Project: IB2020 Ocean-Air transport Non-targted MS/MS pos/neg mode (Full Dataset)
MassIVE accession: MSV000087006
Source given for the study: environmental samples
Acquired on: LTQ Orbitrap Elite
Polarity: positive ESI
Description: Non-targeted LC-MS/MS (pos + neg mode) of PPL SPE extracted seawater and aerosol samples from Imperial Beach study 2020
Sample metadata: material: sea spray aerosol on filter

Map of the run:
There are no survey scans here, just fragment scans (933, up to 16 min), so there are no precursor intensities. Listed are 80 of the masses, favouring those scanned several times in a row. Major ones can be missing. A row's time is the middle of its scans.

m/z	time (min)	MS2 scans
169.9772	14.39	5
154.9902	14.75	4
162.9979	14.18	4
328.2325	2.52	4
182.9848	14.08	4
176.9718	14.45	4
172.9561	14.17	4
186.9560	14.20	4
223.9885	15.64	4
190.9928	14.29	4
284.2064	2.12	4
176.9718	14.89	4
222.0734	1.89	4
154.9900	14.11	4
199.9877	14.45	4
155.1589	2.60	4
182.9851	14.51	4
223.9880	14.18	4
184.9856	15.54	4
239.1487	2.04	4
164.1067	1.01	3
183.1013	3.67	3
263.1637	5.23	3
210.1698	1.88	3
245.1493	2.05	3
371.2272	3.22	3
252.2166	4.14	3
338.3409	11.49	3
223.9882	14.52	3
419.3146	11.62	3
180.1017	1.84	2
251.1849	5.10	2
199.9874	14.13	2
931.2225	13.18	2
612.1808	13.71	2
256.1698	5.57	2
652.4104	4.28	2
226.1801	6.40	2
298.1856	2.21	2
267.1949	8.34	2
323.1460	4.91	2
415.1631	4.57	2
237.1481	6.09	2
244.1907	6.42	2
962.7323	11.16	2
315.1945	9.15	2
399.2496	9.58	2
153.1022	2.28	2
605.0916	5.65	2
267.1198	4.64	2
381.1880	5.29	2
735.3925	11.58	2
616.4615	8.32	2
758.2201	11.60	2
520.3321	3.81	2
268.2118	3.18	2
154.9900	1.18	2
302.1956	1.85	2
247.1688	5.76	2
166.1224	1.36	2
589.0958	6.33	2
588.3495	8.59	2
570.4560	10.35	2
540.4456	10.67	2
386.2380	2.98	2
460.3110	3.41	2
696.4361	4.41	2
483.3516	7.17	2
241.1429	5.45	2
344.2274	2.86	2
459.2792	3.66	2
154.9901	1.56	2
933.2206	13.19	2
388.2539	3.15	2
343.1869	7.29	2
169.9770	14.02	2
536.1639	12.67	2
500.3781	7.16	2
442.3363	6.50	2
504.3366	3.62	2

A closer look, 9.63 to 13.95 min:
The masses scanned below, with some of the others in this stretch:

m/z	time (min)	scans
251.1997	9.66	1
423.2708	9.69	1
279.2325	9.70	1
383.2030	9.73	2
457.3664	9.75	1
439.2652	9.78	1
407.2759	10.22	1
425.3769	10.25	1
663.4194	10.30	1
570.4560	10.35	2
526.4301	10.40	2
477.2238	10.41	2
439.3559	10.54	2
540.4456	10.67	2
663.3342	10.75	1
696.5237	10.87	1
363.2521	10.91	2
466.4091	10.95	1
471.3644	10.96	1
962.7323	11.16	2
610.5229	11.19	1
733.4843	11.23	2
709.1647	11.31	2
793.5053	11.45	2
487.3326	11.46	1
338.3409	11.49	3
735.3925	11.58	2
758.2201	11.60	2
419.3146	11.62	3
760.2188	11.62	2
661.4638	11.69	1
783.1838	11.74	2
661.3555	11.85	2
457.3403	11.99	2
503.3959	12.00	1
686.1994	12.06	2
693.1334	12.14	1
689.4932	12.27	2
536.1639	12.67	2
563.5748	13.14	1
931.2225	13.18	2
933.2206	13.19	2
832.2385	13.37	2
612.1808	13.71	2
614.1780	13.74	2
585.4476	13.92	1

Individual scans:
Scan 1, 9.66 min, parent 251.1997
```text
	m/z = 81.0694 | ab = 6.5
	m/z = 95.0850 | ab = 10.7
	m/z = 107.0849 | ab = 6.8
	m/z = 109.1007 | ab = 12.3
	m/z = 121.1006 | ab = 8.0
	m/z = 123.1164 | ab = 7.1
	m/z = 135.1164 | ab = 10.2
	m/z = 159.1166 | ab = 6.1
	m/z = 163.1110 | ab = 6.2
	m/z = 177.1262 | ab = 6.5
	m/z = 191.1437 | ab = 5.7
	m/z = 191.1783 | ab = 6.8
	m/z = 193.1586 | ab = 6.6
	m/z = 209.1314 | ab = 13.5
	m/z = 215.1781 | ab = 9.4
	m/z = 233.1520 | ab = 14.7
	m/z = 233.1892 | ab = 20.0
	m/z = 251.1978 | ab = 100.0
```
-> Losses from the precursor: H2O to 233.1892, 2 H2O to 215.1781, C2H4O2 to 191.1783. By mass alone: 163.1110 C11H15O+, 135.1164 C10H15+, 123.1164 C9H15+, 121.1006 C9H13+, 109.1007 C8H13+, 107.0849 C8H11+, 95.0850 C7H11+, 81.0694 C6H9+. No formula scored well. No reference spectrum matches.

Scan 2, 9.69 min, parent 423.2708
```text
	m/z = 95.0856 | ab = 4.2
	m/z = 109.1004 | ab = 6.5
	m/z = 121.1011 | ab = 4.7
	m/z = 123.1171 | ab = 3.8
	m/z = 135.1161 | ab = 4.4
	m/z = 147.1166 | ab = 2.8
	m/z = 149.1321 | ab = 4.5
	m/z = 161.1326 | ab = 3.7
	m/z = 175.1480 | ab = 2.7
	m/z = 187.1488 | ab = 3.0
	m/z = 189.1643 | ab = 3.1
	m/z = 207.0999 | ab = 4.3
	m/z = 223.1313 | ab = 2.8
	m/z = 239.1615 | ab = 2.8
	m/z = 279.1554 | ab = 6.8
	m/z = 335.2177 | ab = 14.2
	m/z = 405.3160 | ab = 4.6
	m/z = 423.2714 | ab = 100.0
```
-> By mass alone: 161.1326 C12H17+, 149.1321 C11H17+, 147.1166 C11H15+, 135.1161 C10H15+, 123.1171 C9H15+, 121.1011 C9H13+, 109.1004 C8H13+, 95.0856 C7H11+. Formula candidates: C22H38F3O4+ 0.18. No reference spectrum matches.

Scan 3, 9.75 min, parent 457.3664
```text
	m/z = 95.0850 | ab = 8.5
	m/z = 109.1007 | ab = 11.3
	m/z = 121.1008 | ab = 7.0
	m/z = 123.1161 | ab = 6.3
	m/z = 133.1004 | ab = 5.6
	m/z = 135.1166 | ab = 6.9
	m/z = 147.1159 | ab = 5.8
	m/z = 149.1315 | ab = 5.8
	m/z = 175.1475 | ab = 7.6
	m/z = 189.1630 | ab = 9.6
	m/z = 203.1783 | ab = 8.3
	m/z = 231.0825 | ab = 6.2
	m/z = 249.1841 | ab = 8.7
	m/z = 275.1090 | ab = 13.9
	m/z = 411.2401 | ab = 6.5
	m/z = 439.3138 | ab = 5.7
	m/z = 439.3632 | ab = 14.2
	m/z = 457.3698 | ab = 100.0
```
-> By mass alone: 149.1315 C11H17+, 147.1159 C11H15+, 135.1166 C10H15+, 133.1004 C10H13+, 123.1161 C9H15+, 121.1008 C9H13+, 109.1007 C8H13+, 95.0850 C7H11+. No formula scored well. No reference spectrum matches.

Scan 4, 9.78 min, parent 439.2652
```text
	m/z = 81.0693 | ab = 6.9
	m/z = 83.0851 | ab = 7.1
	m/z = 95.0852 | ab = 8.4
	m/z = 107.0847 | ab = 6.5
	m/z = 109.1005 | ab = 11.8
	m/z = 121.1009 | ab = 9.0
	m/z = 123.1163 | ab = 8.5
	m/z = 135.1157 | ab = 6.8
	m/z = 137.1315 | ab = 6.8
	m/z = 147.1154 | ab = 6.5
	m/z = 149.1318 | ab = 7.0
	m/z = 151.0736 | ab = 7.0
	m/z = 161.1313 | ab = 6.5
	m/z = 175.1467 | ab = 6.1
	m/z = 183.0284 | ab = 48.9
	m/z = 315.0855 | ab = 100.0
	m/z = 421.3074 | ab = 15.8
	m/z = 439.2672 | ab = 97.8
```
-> By mass alone: 149.1318 C11H17+, 137.1315 C10H17+, 123.1163 C9H15+, 121.1009 C9H13+, 109.1005 C8H13+, 107.0847 C8H11+, 95.0852 C7H11+, 83.0851 C6H11+, 81.0693 C6H9+. No formula scored well. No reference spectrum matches.

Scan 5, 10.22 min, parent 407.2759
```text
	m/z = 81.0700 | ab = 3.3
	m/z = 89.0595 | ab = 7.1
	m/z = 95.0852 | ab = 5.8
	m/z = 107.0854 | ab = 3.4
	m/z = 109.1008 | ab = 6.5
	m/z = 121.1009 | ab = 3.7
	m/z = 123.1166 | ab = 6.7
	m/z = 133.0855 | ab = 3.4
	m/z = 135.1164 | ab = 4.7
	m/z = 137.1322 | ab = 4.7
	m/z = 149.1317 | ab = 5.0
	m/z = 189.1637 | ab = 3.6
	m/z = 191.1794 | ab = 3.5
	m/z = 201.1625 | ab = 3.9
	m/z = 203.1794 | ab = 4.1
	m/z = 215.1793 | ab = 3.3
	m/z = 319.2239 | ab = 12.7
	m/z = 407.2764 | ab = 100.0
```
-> Best ion formula, uncertain: C22H40NaO5+. Another ion of the same compound would help confirm this.
Peaks:
  407.2764: C22H40NaO5+ precursor
  319.2239: C18H32NaO3+
  215.1793: C16H23+
  203.1794: C15H23+
  201.1625: C15H21+
  191.1794: C14H23+
  189.1637: C14H21+
  149.1317: C11H17+
  137.1322: C10H17+
  135.1164: C10H15+
  123.1166: C9H15+
  121.1009: C9H13+
  109.1008: C8H13+
  107.0854: C8H11+
  95.0852: C7H11+
  81.0700: C6H9+

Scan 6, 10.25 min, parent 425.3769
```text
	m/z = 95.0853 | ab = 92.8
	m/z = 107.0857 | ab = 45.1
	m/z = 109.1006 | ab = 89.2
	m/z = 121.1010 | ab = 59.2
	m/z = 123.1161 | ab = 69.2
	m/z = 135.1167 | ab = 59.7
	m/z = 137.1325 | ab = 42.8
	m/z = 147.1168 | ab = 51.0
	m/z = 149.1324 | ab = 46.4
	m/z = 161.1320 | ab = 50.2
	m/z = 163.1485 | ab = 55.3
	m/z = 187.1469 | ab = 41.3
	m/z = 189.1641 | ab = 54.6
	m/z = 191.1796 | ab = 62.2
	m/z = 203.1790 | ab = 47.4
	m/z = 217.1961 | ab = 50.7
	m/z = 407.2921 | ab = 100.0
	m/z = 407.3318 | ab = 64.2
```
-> Ion formula C30H49O+; adduct and structure open.
Peaks:
  203.1790: C15H23+
  191.1796: C14H23+
  189.1641: C14H21+
  187.1469: C14H19+
  163.1485: C12H19+
  161.1320: C12H17+
  149.1324: C11H17+
  147.1168: C11H15+
  137.1325: C10H17+
  135.1167: C10H15+
  123.1161: C9H15+
  121.1010: C9H13+
  109.1006: C8H13+
  107.0857: C8H11+
  95.0853: C7H11+

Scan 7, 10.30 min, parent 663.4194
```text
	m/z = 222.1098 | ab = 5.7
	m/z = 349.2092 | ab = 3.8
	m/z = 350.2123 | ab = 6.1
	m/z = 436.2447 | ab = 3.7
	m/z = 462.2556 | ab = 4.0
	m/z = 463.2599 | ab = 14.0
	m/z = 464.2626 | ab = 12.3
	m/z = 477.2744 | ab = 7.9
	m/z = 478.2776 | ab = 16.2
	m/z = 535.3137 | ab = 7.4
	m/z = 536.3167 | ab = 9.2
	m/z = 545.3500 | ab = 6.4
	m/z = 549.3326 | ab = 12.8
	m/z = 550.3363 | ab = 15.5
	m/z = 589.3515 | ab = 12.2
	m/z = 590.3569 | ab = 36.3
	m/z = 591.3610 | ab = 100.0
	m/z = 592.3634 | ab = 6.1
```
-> Ion C33H58N4NaO8+, likely [M+Na]+ of C33H58N4O8; structure open. What was isolated is the M+2 isotope of that ion.

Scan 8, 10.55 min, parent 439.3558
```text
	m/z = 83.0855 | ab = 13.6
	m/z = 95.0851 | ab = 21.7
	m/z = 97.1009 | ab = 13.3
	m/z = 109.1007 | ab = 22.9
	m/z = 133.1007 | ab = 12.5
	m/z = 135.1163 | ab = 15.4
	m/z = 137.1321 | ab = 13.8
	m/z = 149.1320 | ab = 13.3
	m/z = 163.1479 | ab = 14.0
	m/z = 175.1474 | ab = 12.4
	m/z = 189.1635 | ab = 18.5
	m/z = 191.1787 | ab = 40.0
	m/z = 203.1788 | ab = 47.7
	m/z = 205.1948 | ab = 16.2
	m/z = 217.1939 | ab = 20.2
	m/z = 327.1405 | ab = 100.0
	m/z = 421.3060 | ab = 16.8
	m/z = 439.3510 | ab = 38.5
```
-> Ion formula C30H47O2+; adduct and structure open. Class: Prenol lipids.
Peaks:
  439.3510: C30H47O2+ precursor
  217.1939: C16H25+
  205.1948: C15H25+
  203.1788: C15H23+
  191.1787: C14H23+
  189.1635: C14H21+
  175.1474: C13H19+
  163.1479: C12H19+
  149.1320: C11H17+
  137.1321: C10H17+
  135.1163: C10H15+
  133.1007: C10H13+
  109.1007: C8H13+
  97.1009: C7H13+
  95.0851: C7H11+
  83.0855: C6H11+
Chance of each structure:
  Ursolic acid (Malol), CC1CC(C(=O)O)C2CCC3(C)C(=CCC4C5(C)CCC(O)C(C)(C)C5CCC43C)C2C1C as [M+H-H2O]+ (0.06)
  Betulinic Acid, C=C(C)C1CCC2(C(=O)O)CCC3(C)C(CCC4C5(C)CCC(O)C(C)(C)C5CCC43C)C12 as [M+H-H2O]+ (0.05)
  CC1CCC2(C)CCC3(C(=O)O)C(=CCC4C5(C)CCC(O)C(C)(C)C5CCC43C)C2C1C as [M+H-H2O]+ (0.04)
  Oleanolic acid, CC1(C)CCC2(C(=O)O)CCC3(C)C(=CCC4C5(C)CCC(O)C(C)(C)C5CCC43C)C2C1 as [M+H-H2O]+ (0.04)
  CC1CCC2(C(=O)O)CCC3(C)C(=CCC4C5(C)CC=CC(C)(C)C5CCC43C)C2C1C as [M+H]+ (0.04)
  something else (0.77)

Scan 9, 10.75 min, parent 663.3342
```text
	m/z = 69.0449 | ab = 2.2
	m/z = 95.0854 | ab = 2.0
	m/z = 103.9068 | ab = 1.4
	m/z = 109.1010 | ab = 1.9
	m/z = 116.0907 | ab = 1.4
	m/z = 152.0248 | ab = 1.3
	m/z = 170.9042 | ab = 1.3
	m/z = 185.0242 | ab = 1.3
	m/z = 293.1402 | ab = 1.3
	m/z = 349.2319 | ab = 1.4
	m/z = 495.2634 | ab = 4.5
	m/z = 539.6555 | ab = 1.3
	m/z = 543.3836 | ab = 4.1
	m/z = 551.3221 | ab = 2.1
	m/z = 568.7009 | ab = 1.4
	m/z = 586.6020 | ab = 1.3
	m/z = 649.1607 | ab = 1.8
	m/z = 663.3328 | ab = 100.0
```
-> By mass alone: 109.1010 C8H13+, 95.0854 C7H11+, 69.0449 C3H5N2+. No formula scored well. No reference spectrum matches.

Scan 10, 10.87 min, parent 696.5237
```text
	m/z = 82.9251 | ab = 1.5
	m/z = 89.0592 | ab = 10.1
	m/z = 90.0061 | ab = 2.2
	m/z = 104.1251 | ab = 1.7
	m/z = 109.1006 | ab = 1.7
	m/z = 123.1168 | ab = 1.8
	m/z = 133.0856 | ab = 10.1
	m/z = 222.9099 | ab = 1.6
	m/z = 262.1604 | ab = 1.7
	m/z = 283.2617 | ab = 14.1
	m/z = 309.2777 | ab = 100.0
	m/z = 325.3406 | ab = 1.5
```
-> [M+NH4]+ of C36H70O11; a weak lead is CCCCCCCCC=CCCCCCCCC(=O)OCCOCCOCCOCCOCCOCCOCCOCCOCCO or something close to it. Class: Fatty Acyls.
Peaks:
  309.2777: C20H37O2+
  283.2617: C18H35O2+
  133.0856: C6H13O3+
  89.0592: C4H9O2+

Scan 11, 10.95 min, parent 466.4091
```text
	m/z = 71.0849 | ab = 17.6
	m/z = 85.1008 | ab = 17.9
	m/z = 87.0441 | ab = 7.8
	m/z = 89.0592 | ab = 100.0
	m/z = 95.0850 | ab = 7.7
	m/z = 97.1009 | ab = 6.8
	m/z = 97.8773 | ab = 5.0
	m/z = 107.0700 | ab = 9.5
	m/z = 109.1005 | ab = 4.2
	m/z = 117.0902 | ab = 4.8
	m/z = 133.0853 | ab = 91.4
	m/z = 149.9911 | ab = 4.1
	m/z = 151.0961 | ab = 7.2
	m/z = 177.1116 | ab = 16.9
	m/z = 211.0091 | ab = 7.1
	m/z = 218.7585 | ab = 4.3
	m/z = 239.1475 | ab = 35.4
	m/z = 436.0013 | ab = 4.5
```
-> [M+NH4]+ of C25H52O6; a weak lead is CCCCCCCCCCCCCCCOCCOCCOCCOCCOCCO or something close to it. Class: Organooxygen compounds.
Peaks:
  239.1475: C10H23O6+
  151.0961: C6H15O4+
  117.0902: C6H13O2+
  109.1005: C8H13+
  107.0700: C4H11O3+
  97.1009: C7H13+
  95.0850: C7H11+
  87.0441: C4H7O2+
  85.1008: C6H13+
  71.0849: C5H11+

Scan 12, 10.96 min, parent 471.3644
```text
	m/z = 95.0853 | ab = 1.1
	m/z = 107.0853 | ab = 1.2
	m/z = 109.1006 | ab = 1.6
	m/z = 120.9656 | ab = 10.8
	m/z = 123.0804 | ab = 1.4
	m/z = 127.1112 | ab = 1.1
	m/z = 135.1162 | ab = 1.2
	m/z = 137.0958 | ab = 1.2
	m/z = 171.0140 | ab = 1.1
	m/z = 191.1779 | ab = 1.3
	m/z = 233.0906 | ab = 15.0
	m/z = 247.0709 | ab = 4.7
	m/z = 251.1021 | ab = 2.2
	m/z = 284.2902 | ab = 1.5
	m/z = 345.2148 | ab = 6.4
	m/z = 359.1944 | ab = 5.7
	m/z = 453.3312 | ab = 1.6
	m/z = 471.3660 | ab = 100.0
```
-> Comes out with scan 11, and together they fit one molecule, C25H52O6, as [M+NH4]+ there and [M+Na]+ here. The ion is then C25H52NaO6+.

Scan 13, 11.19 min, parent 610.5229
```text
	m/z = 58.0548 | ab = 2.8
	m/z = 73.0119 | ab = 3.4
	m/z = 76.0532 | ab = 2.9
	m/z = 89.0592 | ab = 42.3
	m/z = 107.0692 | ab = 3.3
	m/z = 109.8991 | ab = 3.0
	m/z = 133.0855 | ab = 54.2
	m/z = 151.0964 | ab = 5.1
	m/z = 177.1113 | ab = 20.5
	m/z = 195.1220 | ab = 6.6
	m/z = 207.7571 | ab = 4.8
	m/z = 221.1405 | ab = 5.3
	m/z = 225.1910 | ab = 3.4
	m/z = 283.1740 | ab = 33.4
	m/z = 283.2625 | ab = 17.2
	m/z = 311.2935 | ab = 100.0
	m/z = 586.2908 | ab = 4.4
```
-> Best ion formula, uncertain: C33H72NO8+.
Peaks:
  311.2935: C20H39O2+
  283.2625: C18H35O2+
  283.1740: C12H27O7+
  195.1220: C8H19O5+
  151.0964: C6H15O4+
Chance of each structure for C33H68O8 [M+NH4]+:
  CCCCCCCCCCCCCCCCCCCOCCOCCOCCOCCOCCOCCOCCO (in silico) (0.06)
  CCCCCCCCCCCCCCCCCCOCC(C)OCCOCCOCCOCCOCCOCCO (in silico) (0.05)
  something else (0.89)

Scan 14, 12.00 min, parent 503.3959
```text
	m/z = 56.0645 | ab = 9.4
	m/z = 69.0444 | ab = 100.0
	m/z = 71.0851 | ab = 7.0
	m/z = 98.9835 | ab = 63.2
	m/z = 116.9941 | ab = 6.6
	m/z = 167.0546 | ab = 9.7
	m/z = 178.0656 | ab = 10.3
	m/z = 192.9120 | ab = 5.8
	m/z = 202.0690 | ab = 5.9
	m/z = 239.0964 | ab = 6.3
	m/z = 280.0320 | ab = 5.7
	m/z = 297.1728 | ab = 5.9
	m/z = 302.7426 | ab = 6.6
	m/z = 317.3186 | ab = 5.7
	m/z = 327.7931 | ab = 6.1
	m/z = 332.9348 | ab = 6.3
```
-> By mass alone: 71.0851 C5H11+, 69.0444 C3H5N2+. No formula scored well. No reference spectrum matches.

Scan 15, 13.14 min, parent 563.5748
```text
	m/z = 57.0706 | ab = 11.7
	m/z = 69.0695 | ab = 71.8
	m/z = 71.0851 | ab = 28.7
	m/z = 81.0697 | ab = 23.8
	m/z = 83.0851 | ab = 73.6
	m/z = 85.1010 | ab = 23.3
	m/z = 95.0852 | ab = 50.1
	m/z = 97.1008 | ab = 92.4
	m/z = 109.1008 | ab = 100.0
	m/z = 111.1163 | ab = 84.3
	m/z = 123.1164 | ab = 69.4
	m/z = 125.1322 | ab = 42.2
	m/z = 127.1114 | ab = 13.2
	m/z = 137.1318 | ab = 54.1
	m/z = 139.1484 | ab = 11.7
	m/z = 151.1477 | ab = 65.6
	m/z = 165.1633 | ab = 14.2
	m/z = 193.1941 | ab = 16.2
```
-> Best ion formula, uncertain: C38H75O2+.
Peaks:
  193.1941: C14H25+
  165.1633: C12H21+
  151.1477: C11H19+
  139.1484: C10H19+
  137.1318: C10H17+
  127.1114: C8H15O+
  125.1322: C9H17+
  123.1164: C9H15+
  111.1163: C8H15+
  109.1008: C8H13+
  97.1008: C7H13+
  95.0852: C7H11+
  85.1010: C6H13+
  83.0851: C6H11+
  81.0697: C6H9+
  71.0851: C5H11+
  69.0695: C5H9+
  57.0706: C4H9+

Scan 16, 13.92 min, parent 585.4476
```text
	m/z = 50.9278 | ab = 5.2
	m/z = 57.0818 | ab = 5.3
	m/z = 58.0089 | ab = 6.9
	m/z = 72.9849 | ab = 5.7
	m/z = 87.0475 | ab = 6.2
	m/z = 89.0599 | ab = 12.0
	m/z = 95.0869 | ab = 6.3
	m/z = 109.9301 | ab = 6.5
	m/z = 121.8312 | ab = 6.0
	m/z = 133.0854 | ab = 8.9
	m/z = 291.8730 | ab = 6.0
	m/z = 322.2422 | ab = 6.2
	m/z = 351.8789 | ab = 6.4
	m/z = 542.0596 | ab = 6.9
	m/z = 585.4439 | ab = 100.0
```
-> Best ion formula, uncertain: C35H62NaO5+. Another ion of the same compound would help confirm this.

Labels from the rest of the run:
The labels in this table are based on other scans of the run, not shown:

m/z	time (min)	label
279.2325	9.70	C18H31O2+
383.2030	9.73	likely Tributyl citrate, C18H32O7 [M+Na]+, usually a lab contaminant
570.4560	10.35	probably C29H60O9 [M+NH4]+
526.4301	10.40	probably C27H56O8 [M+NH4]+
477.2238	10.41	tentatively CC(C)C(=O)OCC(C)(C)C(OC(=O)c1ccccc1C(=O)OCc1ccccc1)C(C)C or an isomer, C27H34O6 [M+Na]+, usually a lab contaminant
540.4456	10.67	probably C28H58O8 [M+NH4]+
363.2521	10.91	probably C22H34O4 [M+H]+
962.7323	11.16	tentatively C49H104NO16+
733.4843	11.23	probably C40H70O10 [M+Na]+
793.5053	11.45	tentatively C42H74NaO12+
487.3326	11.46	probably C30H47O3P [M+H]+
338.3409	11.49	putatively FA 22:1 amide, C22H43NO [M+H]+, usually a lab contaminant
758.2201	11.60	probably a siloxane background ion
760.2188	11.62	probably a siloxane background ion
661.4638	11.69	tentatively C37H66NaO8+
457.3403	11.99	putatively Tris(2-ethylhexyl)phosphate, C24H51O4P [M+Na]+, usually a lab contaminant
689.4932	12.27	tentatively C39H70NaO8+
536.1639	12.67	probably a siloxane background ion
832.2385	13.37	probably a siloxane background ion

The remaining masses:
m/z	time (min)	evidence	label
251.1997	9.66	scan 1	unknown
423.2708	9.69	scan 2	unknown
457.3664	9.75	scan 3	unknown
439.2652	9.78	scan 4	unknown
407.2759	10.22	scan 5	tentatively C22H40NaO5+
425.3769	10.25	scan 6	C30H49O+
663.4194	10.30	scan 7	perhaps an isotope peak of C33H58N4NaO8+
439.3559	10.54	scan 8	C30H47O2+
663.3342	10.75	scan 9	unknown
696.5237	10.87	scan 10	tentatively CCCCCCCCC=CCCCCCCCC(=O)OCCOCCOCCOCCOCCOCCOCCOCCOCCO or an isomer, C36H70O11 [M+NH4]+, usually a lab contaminant
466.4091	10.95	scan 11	tentatively CCCCCCCCCCCCCCCOCCOCCOCCOCCOCCO or an isomer, C25H52O6 [M+NH4]+, usually a lab contaminant
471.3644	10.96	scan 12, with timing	probably [M+Na]+ of the molecule that gives 466.4091 (tentatively CCCCCCCCCCCCCCCOCCOCCOCCOCCOCCO or an isomer), usually a lab contaminant
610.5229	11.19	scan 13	tentatively C33H72NO8+
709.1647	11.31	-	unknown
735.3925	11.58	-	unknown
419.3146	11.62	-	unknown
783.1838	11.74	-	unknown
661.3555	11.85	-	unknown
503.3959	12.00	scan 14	unknown
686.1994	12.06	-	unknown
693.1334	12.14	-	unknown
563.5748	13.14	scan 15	tentatively C38H75O2+
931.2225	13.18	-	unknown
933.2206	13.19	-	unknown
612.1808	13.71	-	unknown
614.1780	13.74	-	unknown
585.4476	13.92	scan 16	tentatively C35H62NaO5+

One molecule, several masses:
- At 10.95 min, 2 masses probably come from one molecule, tentatively CCCCCCCCCCCCCCCOCCOCCOCCOCCOCCO or an isomer (C25H52O6), usually a lab contaminant: 466.4091 [M+NH4]+ and 471.3644 [M+Na]+.